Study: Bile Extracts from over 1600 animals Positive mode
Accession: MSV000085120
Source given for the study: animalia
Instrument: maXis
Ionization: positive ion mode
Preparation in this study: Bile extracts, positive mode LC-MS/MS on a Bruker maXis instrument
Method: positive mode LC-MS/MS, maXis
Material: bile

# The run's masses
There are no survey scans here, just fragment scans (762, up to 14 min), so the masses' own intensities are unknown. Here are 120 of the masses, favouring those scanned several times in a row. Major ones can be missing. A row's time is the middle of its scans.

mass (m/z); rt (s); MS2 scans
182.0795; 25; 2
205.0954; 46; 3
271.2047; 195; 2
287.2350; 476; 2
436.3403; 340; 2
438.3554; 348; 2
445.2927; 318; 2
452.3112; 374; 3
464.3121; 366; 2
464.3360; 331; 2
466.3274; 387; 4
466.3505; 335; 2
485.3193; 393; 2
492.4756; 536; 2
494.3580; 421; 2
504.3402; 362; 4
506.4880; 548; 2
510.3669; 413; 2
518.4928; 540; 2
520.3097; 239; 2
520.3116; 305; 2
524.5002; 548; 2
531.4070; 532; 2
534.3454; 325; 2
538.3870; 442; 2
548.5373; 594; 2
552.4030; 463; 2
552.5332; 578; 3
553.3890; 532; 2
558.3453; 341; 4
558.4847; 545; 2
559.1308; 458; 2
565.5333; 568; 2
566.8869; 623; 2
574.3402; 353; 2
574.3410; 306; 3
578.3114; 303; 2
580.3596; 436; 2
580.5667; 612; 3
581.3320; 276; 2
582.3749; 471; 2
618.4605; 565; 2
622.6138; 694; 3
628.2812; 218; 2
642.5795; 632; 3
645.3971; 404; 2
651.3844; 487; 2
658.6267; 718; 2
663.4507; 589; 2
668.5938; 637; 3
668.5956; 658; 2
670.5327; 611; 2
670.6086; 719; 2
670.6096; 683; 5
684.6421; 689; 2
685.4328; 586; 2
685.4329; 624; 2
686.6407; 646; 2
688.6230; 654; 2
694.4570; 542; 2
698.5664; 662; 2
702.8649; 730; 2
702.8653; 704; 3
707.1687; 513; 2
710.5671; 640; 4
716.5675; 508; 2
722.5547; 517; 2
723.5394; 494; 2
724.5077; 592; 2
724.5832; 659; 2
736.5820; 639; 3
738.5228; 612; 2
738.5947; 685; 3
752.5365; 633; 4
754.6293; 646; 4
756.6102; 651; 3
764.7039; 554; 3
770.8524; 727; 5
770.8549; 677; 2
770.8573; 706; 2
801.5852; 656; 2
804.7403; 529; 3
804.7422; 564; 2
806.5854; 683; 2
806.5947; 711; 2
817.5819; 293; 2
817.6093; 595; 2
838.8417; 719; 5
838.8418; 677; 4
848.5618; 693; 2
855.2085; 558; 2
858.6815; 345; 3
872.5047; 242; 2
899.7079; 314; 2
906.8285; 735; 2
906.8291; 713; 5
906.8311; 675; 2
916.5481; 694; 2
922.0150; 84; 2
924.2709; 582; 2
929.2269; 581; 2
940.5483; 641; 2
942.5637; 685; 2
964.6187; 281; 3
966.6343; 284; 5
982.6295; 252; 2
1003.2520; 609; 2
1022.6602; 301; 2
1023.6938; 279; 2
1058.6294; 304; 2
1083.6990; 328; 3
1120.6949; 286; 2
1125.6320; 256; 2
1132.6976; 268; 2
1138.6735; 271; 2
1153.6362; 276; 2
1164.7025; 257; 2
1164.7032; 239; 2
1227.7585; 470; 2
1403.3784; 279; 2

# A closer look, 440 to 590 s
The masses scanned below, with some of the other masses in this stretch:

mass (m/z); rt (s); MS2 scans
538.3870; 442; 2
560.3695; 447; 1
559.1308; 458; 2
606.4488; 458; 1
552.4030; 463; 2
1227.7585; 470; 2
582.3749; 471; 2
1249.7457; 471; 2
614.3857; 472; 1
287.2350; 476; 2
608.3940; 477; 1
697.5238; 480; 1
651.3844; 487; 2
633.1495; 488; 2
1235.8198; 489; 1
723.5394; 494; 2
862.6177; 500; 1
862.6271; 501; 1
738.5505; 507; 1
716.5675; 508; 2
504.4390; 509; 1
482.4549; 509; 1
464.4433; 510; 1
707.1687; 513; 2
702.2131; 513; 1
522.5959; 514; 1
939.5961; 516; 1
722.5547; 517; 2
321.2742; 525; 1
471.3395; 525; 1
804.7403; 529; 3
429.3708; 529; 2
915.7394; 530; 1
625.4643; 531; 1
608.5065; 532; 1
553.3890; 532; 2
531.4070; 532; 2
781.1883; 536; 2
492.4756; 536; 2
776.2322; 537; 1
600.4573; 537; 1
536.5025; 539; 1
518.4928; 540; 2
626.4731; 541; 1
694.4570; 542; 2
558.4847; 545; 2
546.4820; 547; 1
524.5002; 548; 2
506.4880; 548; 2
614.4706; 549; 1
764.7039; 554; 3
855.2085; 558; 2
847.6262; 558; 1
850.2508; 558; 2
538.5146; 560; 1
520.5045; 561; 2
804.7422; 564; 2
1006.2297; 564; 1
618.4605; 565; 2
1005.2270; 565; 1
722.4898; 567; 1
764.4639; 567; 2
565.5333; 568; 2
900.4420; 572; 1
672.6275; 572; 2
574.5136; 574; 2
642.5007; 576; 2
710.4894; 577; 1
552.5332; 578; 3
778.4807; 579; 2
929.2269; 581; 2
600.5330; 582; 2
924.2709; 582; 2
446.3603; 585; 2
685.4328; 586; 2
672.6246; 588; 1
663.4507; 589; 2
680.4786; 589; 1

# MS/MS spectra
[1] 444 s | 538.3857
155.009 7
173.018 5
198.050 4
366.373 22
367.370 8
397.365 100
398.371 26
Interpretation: [M+H]+ of LPE 22:0, C27H56NO7P (rule-based lipid annotation). The spectrum gives chain length, not branching or attachment site.
Annotated peaks: 397.365 C25H49O3+ (C2H8NO4P lost) | 366.373 C24H48NO+ (C3H9O6P lost) | 198.050 C5H13NO5P+ | 155.009 C3H8O5P+

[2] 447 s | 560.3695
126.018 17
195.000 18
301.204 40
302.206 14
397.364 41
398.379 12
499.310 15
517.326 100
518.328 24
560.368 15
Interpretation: Appears at about the same time as scan 1, and together they fit one molecule, C27H56NO7P, as [M+H]+ there and [M+Na]+ here. That would make the ion C27H56NNaO7P+.
Annotated peaks: 560.368 precursor | 517.326 C25H51NaO7P+ (C2H5N lost) | 499.310 C25H49NaO6P+ (C2H7NO lost) | 397.364 C25H49O3+ (C2H7NNaO4P lost) | 126.018 C5H4NO3+

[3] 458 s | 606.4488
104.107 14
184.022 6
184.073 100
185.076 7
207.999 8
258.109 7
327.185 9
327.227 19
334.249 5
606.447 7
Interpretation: lysophosphatidylcholine; LPC 24:1; C32H64NO7P; [M+H]+. The chain is known only by its carbons and double bonds.
Annotated peaks: 606.447 precursor | 334.249 C17H37NO3P+ | 207.999 C5H7NO6P+ | 104.107 C5H14NO+

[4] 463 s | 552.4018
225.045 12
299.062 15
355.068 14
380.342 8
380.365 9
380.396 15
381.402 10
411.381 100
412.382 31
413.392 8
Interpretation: Lipid: LPE 23:0 (C28H58NO7P, [M+H]+).
Annotated peaks: 411.381 C26H51O3+ (C2H8NO4P lost) | 381.402 C26H53O+ (C2H6NO6P lost)

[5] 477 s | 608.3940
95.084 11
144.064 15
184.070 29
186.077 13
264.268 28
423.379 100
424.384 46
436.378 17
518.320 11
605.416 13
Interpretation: Likely formula C30H58NO9P ([M+H]+, ion C30H59NO9P+). (p = 0.80). Likely class: Glycerophospholipids. A better scan would help confirm this.
Annotated peaks: 518.320 C26H49NO7P+ (C4H10O2 lost) | 436.378 C27H50NO3+ (C3H9O6P lost) | 423.379 C27H51O3+ (C3H8NO6P lost) | 264.268 C18H34N+ | 186.077 C8H12NO4+ | 144.064 C6H10NO3+ | 95.084 C7H11+

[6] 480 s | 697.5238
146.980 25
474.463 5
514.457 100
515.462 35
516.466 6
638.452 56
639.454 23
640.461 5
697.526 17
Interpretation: [M+Na]+ of SM 32:1;O2, C37H75N2O6P. (p = 0.95).
Annotated peaks: 697.526 precursor | 640.461 C34H68NNaO6P+ (C3H7N lost) | 638.452 C34H66NNaO6P+ (C3H9N lost)

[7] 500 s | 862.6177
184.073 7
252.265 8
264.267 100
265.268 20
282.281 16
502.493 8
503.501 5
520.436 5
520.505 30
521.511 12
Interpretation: [M+H]+ of C46H87NO13. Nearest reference: Hex2Cer 18:1;O2/16:0; the fit is partial. Double-bond positions are not determined.
Annotated peaks: 264.267 C18H34N+ | 252.265 C17H34N+

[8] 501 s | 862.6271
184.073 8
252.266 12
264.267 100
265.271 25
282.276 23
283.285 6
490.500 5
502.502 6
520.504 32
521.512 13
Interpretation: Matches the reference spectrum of Hex2Cer 18:1;O2/16:0: C46H87NO13, ion [M+H]+. Double-bond positions are not determined.
Annotated peaks: 490.500 C33H64NO+ | 282.276 C18H36NO+ | 264.267 C18H34N+ | 252.266 C17H34N+

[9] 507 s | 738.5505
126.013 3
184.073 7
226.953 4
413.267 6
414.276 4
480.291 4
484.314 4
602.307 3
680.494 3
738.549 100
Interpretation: Best ion formula, uncertain: C41H77N3O6P+. This ion alone may not settle the call. (p = 0.55).
Annotated peaks: 738.549 precursor | 680.494 C39H71NO6P+ (C2H6N2 lost) | 484.314 C26H47NO5P+ | 480.291 C25H43N3O4P+ | 414.276 C22H41NO4P+

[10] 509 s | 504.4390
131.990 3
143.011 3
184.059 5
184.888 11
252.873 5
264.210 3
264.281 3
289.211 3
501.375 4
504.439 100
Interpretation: Ion formula C30H59NNaO3+; adduct and structure open. This ion alone may not settle the call.

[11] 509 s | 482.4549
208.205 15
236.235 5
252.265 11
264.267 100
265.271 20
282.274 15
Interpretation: ceramide; Cer 18:1;O2/12:0; C30H59NO3; [M+H]+. Double-bond positions are not determined.
Annotated peaks: 282.274 C18H36NO+ | 264.267 C18H34N+ | 252.265 C17H34N+ | 236.235 C16H30N+ | 208.205 C14H26N+

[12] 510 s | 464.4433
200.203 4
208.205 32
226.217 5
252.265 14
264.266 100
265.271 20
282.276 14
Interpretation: Appears at about the same time as scan 11, and together they fit one molecule, C30H59NO3, as [M+H]+ there and [M+H-H2O]+ here. Level 3: Cer 30:1;O2 | C30H59NO3 | [M+H-H2O]+. Sum composition; the individual chains are not resolved.
Annotated peaks: 282.276 C18H36NO+ (C12H22O lost) | 264.266 C18H34N+ | 252.265 C17H34N+ | 226.217 C14H28NO+ | 208.205 C14H26N+

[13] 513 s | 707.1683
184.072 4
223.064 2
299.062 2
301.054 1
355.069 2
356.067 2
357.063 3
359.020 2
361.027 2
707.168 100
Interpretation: Likely siloxane background ion. A better scan would help confirm this. (p = 0.93)

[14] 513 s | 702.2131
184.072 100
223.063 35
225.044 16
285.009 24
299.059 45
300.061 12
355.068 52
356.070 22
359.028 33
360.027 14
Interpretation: Likely siloxane background ion. (p = 0.95)

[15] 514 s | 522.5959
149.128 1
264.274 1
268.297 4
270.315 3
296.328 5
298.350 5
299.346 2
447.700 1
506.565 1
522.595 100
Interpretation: Best ion formula, uncertain: C36H76N+.

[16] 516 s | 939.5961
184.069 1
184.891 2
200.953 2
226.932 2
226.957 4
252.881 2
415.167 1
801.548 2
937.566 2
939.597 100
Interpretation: Best ion formula, uncertain: C51H88O13P+. A better scan would help confirm this.

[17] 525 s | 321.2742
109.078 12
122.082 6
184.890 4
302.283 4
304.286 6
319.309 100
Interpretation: Best ion formula, uncertain: C19H38NaO2+. This ion alone may not settle the call. Much of the strong signal is not assigned to this ion.

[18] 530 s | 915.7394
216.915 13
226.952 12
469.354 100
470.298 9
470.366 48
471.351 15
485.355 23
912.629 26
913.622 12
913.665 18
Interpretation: Best ion formula, uncertain: C58H100NaO6+. A better scan would help confirm this. (p = 0.74).
Annotated peaks: 469.354 C27H49O6+

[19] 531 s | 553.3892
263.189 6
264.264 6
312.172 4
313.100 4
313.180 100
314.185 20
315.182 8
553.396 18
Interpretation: Best ion formula, uncertain: C30H58NaO5S+. (p = 0.67).
Ranked candidates for C30H58O5S [M+Na]+: Didodecyl 3,3'-sulphinylbispropionate, CCCCCCCCCCCCOC(=O)CC[S+]([O-])CCC(=O)OCCCCCCCCCCCC (0.35) | not listed (0.65)

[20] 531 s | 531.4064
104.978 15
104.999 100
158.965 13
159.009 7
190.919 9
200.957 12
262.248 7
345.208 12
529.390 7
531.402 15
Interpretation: [M+H]+ of C30H58O5S; a weak lead is Didodecyl 3,3'-sulphinylbispropionate, CCCCCCCCCCCCOC(=O)CC[S+]([O-])CCC(=O)OCCCCCCCCCCCC or something close to it. (p = 0.54).
Annotated peaks: 531.402 precursor | 345.208 C18H33O4S+ (C12H26O lost) | 159.009 C6H7O3S+ | 104.999 C3H5O2S+

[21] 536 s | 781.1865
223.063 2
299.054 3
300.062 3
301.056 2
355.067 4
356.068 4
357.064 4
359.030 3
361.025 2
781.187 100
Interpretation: Likely siloxane background ion. (p = 0.95)

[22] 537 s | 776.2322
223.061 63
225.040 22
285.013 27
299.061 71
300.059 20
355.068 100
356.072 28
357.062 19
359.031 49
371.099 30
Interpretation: Likely siloxane background ion. (p = 0.95)

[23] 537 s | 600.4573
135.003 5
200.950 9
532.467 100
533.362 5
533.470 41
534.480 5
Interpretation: Best ion formula, uncertain: C35H63NNaO5+. This ion alone may not settle the call. (p = 0.52).
Annotated peaks: 135.003 C5H4NaO3+

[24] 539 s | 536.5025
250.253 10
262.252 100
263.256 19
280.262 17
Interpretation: A weak lead: Cer 34:2;O2, C34H65NO3, [M+H]+. (p = 0.54).
Annotated peaks: 280.262 C18H34NO+ | 262.252 C18H32N+ | 250.253 C17H32N+

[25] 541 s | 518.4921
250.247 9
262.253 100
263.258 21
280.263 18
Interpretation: Likely formula C34H65NO3 ([M+H-H2O]+, ion C34H64NO2+). (p = 0.97).
Annotated peaks: 280.263 C18H34NO+ | 262.253 C18H32N+

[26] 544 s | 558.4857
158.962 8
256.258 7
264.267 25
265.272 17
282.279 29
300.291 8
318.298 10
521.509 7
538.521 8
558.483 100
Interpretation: [M+Na]+ of Cer 34:2;O2, C34H65NO3. This ion alone may not settle the call. (p = 0.90).
Annotated peaks: 558.483 precursor | 318.298 C18H40NO3+ | 300.291 C18H38NO2+ | 282.279 C18H36NO+

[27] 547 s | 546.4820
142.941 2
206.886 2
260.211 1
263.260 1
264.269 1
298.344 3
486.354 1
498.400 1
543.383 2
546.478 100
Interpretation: Best ion formula, uncertain: C33H65NNaO3+. A better scan would help confirm this.

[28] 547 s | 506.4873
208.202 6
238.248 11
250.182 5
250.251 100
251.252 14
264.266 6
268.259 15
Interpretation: A weak lead: Cer 33:1;O2, C33H65NO3, [M+H-H2O]+. A better scan would help confirm this. (p = 0.53).
Annotated peaks: 268.259 C17H34NO+ | 264.266 C18H34N+ | 250.251 C17H32N+

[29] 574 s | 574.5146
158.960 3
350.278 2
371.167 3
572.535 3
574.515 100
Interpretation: Ion formula C35H69NNaO3+; adduct and structure open. This ion alone may not settle the call.

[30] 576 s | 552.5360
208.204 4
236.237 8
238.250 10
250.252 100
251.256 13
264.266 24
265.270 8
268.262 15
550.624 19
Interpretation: Likely formula C35H69NO3 ([M+H]+, ion C35H70NO3+). (p = 0.97). Likely class: Sphingolipids.
Annotated peaks: 268.262 C17H34NO+ | 264.266 C18H34N+ | 250.252 C17H32N+ | 238.250 C16H32N+ | 236.237 C16H30N+ | 208.204 C14H26N+

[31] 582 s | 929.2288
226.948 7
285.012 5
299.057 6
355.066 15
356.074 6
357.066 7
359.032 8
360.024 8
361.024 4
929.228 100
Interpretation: Likely siloxane background ion. (p = 0.95)

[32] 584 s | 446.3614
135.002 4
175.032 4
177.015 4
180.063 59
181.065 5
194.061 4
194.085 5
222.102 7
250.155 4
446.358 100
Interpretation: Best ion formula, uncertain: C28H48NO3+. (p = 0.76).
Annotated peaks: 446.358 precursor | 180.063 C9H10NO3+
Ranked candidates for C28H47NO3 [M+H]+: CCCCCCCCCCCCCCCCC1(C)CCc2c(N=O)c(O)c(C)c(C)c2O1 (0.10) | Cc1c(C)c2c(c(N=O)c1O)CCC(C)(CCCC(C)CCCC(C)CCCC(C)C)O2 (0.04) | not listed (0.86)

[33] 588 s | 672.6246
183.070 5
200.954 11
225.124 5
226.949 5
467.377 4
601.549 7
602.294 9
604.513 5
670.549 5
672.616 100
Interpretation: Ion formula C42H83NNaO3+; adduct and structure open. This ion alone may not settle the call.

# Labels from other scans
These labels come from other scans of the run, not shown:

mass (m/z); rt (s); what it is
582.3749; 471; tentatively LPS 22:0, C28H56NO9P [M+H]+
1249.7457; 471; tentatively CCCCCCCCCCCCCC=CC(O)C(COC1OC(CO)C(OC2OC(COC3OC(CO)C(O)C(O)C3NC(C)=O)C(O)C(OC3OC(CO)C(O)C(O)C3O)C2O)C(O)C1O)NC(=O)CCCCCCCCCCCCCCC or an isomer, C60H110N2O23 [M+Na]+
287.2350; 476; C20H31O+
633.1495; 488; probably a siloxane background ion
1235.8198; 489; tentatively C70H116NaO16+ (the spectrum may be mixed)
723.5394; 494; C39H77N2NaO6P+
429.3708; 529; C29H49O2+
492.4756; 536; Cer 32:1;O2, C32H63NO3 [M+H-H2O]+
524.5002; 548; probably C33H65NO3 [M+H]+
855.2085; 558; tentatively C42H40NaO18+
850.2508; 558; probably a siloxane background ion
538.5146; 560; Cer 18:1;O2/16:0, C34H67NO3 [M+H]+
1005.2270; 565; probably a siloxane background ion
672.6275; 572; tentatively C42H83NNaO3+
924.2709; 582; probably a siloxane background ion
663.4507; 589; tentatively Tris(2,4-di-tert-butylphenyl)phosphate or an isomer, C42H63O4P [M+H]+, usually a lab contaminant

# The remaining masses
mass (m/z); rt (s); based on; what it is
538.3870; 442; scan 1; LPE 22:0, C27H56NO7P [M+H]+
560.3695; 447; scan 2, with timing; probably [M+Na]+ of the molecule that gives 538.3870 (LPE 22:0)
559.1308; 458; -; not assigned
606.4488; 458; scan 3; LPC 24:1, C32H64NO7P [M+H]+
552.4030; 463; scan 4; LPE 23:0, C28H58NO7P [M+H]+
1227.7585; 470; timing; probably [M+H]+ of the molecule that gives 1249.7457 (C60H110N2O23)
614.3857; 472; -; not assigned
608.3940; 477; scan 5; probably C30H58NO9P [M+H]+
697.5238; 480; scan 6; SM 32:1;O2, C37H75N2O6P [M+Na]+
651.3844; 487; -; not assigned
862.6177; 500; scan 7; tentatively Hex2Cer 18:1;O2/16:0 or an isomer, C46H87NO13 [M+H]+
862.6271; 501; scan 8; putatively Hex2Cer 18:1;O2/16:0, C46H87NO13 [M+H]+
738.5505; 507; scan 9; tentatively C41H77N3O6P+
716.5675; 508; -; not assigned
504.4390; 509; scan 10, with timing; probably [M+Na]+ of the molecule that gives 482.4549 (Cer 18:1;O2/12:0)
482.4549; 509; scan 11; Cer 18:1;O2/12:0, C30H59NO3 [M+H]+
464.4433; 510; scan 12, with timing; probably [M+H-H2O]+ of the molecule that gives 482.4549 (Cer 18:1;O2/12:0)
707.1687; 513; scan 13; probably a siloxane background ion
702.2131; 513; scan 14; probably a siloxane background ion
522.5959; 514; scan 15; tentatively C36H76N+
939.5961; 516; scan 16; tentatively C51H88O13P+
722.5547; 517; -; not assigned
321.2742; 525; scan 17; tentatively C19H38NaO2+ (the spectrum may be mixed)
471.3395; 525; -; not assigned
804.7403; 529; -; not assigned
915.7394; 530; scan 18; tentatively C58H100NaO6+
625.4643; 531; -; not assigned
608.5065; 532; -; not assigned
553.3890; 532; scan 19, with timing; probably [M+Na]+ of the molecule that gives 531.4070 (tentatively Didodecyl 3,3'-sulphinylbispropionate or an isomer), usually a lab contaminant
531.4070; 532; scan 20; tentatively Didodecyl 3,3'-sulphinylbispropionate or an isomer, C30H58O5S [M+H]+, usually a lab contaminant
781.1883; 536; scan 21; probably a siloxane background ion
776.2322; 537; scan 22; probably a siloxane background ion
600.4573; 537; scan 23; tentatively C35H63NNaO5+
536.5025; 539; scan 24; tentatively Cer 34:2;O2, C34H65NO3 [M+H]+
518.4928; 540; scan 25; probably C34H65NO3 [M+H-H2O]+
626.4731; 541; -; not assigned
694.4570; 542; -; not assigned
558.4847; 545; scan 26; likely Cer 34:2;O2, C34H65NO3 [M+Na]+
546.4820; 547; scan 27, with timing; probably [M+Na]+ of the molecule that gives 524.5002 (C33H65NO3)
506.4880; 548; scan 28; tentatively Cer 33:1;O2, C33H65NO3 [M+H-H2O]+
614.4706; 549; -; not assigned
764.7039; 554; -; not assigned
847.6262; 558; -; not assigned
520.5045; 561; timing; probably [M+H-H2O]+ of the molecule that gives 538.5146 (Cer 18:1;O2/16:0)
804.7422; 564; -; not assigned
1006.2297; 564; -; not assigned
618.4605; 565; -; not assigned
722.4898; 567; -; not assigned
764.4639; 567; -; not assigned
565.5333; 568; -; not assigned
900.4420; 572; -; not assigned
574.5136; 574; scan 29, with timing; probably [M+Na]+ of the molecule that gives 552.5332 (C35H69NO3)
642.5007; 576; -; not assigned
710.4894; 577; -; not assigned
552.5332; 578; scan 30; probably C35H69NO3 [M+H]+
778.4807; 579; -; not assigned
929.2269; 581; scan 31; probably a siloxane background ion
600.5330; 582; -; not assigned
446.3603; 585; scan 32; tentatively C28H48NO3+
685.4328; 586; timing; probably [M+Na]+ of the molecule that gives 663.4507 (tentatively Tris(2,4-di-tert-butylphenyl)phosphate or an isomer), usually a lab contaminant
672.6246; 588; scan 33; probably C42H83NNaO3+
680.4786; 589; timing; probably [M+NH4]+ of the molecule that gives 663.4507 (tentatively Tris(2,4-di-tert-butylphenyl)phosphate or an isomer), usually a lab contaminant

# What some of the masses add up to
- At 442 s, 2 masses probably come from one molecule, LPE 22:0 (C27H56NO7P): 538.3870 [M+H]+ and 560.3695 [M+Na]+.
- At 471 s, 2 masses probably come from one molecule, tentatively CCCCCCCCCCCCCC=CC(O)C(COC1OC(CO)C(OC2OC(COC3OC(CO)C(O)C(O)C3NC(C)=O)C(O)C(OC3OC(CO)C(O)C(O)C3O)C2O)C(O)C1O)NC(=O)CCCCCCCCCCCCCCC or an isomer (C60H110N2O23): 1249.7457 [M+Na]+ and 1227.7585 [M+H]+.
- At 509 s, 3 masses probably come from one molecule, Cer 18:1;O2/12:0 (C30H59NO3): 482.4549 [M+H]+, 504.4390 [M+Na]+ and 464.4433 [M+H-H2O]+.
- At 532 s, 2 masses probably come from one molecule, tentatively Didodecyl 3,3'-sulphinylbispropionate or an isomer (C30H58O5S), usually a lab contaminant: 531.4070 [M+H]+ and 553.3890 [M+Na]+.
- At 548 s, 2 masses probably come from one molecule, C33H65NO3: 524.5002 [M+H]+ and 546.4820 [M+Na]+.
- At 560 s, 2 masses probably come from one molecule, Cer 18:1;O2/16:0 (C34H67NO3): 538.5146 [M+H]+ and 520.5045 [M+H-H2O]+.
- At 578 s, 2 masses probably come from one molecule, C35H69NO3: 552.5332 [M+H]+ and 574.5136 [M+Na]+.
- At 589 s, 3 masses probably come from one molecule, tentatively Tris(2,4-di-tert-butylphenyl)phosphate or an isomer (C42H63O4P), usually a lab contaminant: 663.4507 [M+H]+, 685.4328 [M+Na]+ and 680.4786 [M+NH4]+.